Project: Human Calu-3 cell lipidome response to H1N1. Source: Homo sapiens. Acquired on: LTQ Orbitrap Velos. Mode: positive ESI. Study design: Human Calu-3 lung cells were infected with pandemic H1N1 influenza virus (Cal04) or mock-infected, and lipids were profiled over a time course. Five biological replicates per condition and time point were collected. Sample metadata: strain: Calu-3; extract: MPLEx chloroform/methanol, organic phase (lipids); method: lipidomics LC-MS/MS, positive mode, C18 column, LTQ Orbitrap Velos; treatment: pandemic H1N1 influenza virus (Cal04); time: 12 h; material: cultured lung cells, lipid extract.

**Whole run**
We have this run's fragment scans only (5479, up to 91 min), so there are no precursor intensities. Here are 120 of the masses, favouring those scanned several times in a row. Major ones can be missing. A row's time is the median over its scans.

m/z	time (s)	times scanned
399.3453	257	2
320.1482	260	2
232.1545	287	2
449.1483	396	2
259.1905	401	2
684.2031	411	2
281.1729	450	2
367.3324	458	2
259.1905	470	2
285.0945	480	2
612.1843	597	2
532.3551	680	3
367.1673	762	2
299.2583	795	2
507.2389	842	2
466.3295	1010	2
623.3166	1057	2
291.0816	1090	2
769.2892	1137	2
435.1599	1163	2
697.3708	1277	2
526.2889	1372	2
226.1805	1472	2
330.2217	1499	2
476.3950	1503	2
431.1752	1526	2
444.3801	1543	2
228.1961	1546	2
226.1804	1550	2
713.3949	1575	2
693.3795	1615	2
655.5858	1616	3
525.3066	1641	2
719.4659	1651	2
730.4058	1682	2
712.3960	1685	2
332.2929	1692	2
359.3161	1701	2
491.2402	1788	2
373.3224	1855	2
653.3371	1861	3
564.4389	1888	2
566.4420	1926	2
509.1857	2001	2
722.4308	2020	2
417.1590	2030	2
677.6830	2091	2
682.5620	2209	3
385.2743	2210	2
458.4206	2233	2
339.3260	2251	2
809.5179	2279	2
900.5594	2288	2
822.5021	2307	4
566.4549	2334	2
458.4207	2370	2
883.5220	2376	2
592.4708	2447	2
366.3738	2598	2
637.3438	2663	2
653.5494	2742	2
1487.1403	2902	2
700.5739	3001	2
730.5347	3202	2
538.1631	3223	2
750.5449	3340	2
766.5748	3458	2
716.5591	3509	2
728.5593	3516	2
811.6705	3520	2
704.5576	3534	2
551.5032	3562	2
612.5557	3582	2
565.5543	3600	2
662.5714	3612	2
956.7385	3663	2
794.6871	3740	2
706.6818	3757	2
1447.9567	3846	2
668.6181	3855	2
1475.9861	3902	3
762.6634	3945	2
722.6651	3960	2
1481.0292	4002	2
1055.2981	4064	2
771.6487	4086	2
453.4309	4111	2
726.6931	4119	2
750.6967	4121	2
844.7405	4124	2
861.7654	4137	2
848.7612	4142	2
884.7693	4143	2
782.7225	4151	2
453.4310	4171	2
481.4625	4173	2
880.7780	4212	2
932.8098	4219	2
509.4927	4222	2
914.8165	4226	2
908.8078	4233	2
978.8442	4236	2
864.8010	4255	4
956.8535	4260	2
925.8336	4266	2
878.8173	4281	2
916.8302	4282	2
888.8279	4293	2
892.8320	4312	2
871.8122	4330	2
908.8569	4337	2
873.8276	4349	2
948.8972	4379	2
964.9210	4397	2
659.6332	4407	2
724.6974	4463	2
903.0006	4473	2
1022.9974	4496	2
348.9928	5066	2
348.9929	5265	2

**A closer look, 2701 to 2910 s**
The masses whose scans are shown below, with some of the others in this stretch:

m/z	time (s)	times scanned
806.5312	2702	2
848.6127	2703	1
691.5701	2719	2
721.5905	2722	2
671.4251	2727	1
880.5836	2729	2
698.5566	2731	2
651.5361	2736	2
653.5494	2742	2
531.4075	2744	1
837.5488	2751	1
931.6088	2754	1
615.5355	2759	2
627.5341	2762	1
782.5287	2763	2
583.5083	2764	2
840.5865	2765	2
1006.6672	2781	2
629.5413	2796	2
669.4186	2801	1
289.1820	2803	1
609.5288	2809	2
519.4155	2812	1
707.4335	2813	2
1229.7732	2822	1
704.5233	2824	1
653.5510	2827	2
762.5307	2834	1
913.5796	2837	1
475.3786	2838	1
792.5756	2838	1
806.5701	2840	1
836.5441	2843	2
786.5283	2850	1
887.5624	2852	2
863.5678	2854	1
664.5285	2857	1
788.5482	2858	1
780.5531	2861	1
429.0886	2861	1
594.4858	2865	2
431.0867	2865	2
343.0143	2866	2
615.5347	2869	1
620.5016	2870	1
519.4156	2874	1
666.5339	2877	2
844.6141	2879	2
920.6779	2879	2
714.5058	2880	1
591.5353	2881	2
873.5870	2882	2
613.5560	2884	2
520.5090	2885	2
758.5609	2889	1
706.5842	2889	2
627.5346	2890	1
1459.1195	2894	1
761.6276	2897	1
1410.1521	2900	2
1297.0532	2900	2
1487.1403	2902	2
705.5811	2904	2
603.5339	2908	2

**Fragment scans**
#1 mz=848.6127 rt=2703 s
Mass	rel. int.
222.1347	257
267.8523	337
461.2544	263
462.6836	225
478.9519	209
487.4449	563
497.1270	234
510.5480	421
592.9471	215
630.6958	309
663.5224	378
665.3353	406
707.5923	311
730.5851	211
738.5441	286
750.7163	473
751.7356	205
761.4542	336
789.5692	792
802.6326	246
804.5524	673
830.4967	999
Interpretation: Fragments are those of a phosphatidylethanolamine. Mass fits PE 44:6, C49H86NO8P, as [M+H]+. Only the total of carbons and double bonds is known.

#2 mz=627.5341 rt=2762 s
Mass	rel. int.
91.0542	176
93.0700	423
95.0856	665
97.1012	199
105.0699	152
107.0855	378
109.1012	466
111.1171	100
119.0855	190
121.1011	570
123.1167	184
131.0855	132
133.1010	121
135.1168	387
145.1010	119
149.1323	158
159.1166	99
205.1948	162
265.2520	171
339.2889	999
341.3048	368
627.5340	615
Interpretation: Likely formula C41H72O5 ([M+H-H2O]+, ion C41H71O4+). (p = 0.96) Likely class: Glycerolipids.

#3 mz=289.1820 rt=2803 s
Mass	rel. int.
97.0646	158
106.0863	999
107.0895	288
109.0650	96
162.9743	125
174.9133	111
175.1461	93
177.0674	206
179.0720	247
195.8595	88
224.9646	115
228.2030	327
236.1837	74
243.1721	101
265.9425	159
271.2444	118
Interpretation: By mass alone: 109.0650 C7H9O+.

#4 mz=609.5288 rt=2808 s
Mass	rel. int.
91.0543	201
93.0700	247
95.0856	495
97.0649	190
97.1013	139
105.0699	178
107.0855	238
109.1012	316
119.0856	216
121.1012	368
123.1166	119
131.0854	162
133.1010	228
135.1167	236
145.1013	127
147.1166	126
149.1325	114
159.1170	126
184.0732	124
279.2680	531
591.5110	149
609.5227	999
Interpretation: By mass alone: 121.1012 C9H13+, 109.1012 C8H13+, 107.0855 C8H11+, 95.0856 C7H11+, 93.0700 C7H9+.

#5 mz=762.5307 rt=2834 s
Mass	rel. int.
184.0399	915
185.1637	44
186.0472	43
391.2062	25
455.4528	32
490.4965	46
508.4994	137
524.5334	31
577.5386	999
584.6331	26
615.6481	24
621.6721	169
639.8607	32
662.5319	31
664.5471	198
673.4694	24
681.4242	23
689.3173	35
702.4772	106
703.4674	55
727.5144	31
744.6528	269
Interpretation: Tentative composition C40H77NO10P+. A better scan would help confirm this.

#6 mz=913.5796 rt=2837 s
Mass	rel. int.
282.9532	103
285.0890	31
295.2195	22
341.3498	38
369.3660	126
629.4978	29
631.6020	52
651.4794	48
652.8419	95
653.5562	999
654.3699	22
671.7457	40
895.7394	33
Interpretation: Tentative composition C49H86O13P+.

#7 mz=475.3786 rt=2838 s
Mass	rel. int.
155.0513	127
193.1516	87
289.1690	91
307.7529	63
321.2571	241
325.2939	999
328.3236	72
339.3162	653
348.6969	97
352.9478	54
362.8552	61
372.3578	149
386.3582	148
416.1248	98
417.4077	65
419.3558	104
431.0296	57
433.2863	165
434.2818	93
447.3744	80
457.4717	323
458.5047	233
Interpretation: Tentative composition C30H51O4+. A better scan would help confirm this. Some main peaks are unassigned, so the spectrum may be mixed.

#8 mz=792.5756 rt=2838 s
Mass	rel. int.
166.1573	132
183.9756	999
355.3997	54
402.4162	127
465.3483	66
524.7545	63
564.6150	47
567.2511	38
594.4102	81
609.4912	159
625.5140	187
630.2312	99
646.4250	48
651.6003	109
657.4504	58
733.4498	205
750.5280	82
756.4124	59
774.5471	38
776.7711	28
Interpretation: Tentative composition C42H83NO10P+. A better scan would help confirm this.

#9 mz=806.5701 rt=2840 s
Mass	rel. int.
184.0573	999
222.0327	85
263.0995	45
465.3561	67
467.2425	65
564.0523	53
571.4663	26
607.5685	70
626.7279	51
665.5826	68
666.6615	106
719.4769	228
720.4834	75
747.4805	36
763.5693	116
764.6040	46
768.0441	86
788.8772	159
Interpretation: Tentative composition C46H81NO8P+. A better scan would help confirm this.

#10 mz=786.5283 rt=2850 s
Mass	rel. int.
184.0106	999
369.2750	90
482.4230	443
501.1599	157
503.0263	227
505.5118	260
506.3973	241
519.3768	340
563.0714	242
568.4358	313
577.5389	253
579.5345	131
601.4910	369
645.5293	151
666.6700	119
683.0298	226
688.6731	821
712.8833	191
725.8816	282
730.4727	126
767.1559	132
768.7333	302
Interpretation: Tentative composition C42H77NO10P+. A better scan would help confirm this.

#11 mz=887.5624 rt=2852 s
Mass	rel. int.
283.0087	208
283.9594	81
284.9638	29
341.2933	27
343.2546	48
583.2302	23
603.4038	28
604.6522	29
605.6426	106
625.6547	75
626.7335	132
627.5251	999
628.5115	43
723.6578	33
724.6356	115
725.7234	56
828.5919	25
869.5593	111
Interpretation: Tentatively the lipid PI 38:4 (C47H83O13P, [M+H]+). (p = 0.69)

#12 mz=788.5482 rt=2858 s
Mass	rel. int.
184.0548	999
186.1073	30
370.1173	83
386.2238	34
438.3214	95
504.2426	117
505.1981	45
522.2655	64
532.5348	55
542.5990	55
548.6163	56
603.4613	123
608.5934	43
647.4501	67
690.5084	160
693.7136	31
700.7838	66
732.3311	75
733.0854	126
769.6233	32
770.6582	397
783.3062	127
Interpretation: Tentative composition C42H79NO10P+. A better scan would help confirm this.

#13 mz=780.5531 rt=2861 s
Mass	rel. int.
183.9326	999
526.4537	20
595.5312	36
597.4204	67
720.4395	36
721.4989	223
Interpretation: Tentative composition C42H80NNaO8P+. Some main peaks are unassigned, so the spectrum may be mixed.

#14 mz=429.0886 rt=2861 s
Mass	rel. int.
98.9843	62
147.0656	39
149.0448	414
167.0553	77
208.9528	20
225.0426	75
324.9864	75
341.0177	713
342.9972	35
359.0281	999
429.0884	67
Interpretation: Likely siloxane background ion. (p = 0.95)

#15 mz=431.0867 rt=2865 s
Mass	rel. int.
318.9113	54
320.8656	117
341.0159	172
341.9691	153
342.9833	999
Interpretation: Likely inorganic or metal-containing ion. A better scan would help confirm this. (p = 0.77)

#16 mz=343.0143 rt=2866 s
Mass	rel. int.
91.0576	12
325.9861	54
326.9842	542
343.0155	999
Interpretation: Ranked ion formulas (unconfirmed): C9H12N4NaO5S2+, score 0.10.

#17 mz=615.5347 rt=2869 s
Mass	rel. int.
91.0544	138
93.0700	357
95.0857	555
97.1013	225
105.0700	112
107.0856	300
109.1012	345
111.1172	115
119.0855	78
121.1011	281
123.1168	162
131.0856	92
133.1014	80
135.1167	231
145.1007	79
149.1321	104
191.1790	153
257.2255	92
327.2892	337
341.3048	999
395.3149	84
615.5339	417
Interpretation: Tentative composition C40H71O4+. (p = 0.87) Likely class: Glycerolipids.

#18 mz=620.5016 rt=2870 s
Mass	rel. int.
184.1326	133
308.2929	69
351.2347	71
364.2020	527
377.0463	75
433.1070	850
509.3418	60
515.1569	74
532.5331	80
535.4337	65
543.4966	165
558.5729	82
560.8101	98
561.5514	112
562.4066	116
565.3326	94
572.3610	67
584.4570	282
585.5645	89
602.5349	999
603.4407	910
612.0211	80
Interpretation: Composition C34H71NO6P+; not identified further. A better scan would help confirm this. Some main peaks are unassigned, so the spectrum may be mixed.

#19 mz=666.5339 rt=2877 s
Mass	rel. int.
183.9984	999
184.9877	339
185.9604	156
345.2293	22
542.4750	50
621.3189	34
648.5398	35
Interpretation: Tentative composition C36H75NO7P+. The selected precursor is its M+2 isotope peak.

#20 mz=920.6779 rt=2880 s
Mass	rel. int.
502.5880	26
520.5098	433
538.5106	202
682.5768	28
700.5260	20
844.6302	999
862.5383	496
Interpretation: Likely formula C48H90N2O13 ([M+NH4]+, ion C48H94N3O13+). A better scan would help confirm this. (p = 0.71)

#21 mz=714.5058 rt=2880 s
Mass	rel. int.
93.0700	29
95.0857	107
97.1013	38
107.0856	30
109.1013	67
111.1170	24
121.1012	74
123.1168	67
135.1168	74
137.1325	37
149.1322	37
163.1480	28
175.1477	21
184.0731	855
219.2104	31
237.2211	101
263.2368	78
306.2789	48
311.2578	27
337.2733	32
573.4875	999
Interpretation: Composition C39H73NO8P+; not identified further. (p = 0.99) Likely class: Glycerophospholipids.

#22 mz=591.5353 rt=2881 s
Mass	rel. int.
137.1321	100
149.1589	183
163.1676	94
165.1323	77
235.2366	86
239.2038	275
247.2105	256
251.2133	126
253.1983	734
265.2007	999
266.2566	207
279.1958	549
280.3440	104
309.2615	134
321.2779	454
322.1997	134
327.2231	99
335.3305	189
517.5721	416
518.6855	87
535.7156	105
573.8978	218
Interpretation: Composition C38H71O4+; not identified further. A better scan would help confirm this.

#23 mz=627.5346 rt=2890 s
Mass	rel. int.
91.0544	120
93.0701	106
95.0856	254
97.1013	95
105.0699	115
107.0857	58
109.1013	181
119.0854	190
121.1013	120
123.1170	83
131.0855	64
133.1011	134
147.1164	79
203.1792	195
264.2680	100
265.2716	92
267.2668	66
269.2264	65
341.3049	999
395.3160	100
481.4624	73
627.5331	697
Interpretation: Tentative composition C41H71O4+.

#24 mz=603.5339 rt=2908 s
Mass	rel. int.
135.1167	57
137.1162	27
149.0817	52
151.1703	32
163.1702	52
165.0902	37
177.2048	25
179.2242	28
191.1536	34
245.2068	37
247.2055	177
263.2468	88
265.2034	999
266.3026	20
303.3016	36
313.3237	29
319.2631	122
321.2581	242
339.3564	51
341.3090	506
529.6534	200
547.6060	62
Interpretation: Tentative composition C39H71O4+.

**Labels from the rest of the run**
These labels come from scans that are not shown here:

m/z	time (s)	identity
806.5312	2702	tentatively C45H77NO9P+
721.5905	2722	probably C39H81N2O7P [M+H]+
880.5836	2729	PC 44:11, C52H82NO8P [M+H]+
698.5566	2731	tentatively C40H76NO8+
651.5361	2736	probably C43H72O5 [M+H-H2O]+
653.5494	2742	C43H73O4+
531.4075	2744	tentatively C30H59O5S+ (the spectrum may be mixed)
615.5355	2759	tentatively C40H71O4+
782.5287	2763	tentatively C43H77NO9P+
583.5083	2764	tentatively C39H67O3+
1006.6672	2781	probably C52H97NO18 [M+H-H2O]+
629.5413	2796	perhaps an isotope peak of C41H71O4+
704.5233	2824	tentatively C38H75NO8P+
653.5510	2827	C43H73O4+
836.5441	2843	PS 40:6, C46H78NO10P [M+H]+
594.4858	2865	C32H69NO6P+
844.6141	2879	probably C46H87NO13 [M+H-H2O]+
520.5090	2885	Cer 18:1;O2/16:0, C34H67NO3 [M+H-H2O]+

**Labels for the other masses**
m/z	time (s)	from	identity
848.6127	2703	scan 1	PE 44:6, C49H86NO8P [M+H]+
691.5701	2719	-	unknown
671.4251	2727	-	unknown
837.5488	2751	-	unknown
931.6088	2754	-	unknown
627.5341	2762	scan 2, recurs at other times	probably C41H72O5 [M+H-H2O]+ (perhaps background, or a peak's tail)
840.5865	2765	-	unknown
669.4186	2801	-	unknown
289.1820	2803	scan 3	unknown
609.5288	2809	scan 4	unknown
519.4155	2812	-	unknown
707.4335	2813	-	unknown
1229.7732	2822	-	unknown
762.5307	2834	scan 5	tentatively C40H77NO10P+
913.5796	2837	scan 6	tentatively C49H86O13P+
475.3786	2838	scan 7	tentatively C30H51O4+ (the spectrum may be mixed)
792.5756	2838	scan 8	tentatively C42H83NO10P+
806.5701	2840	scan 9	tentatively C46H81NO8P+
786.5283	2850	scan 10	tentatively C42H77NO10P+
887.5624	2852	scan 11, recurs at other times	tentatively PI 38:4, C47H83O13P [M+H]+ (perhaps background, or a peak's tail)
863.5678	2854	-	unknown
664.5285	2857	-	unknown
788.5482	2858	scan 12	tentatively C42H79NO10P+
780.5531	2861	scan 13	tentatively C42H80NNaO8P+ (the spectrum may be mixed)
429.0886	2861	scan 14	probably a siloxane background ion
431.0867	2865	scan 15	probably an inorganic or metal-containing ion
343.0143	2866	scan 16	unknown
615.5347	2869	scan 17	tentatively C40H71O4+
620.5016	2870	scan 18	probably C34H71NO6P+ (the spectrum may be mixed)
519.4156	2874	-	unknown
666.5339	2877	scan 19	perhaps an isotope peak of C36H75NO7P+
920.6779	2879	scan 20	probably C48H90N2O13 [M+NH4]+
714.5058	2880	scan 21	C39H73NO8P+
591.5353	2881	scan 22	probably C38H71O4+
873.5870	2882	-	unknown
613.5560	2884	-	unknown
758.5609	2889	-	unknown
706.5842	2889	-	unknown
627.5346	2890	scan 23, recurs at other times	tentatively C41H71O4+ (perhaps background, or a peak's tail)
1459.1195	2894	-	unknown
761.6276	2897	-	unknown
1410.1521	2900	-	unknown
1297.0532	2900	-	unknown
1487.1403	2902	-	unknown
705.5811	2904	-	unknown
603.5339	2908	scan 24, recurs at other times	tentatively C39H71O4+ (perhaps background, or a peak's tail)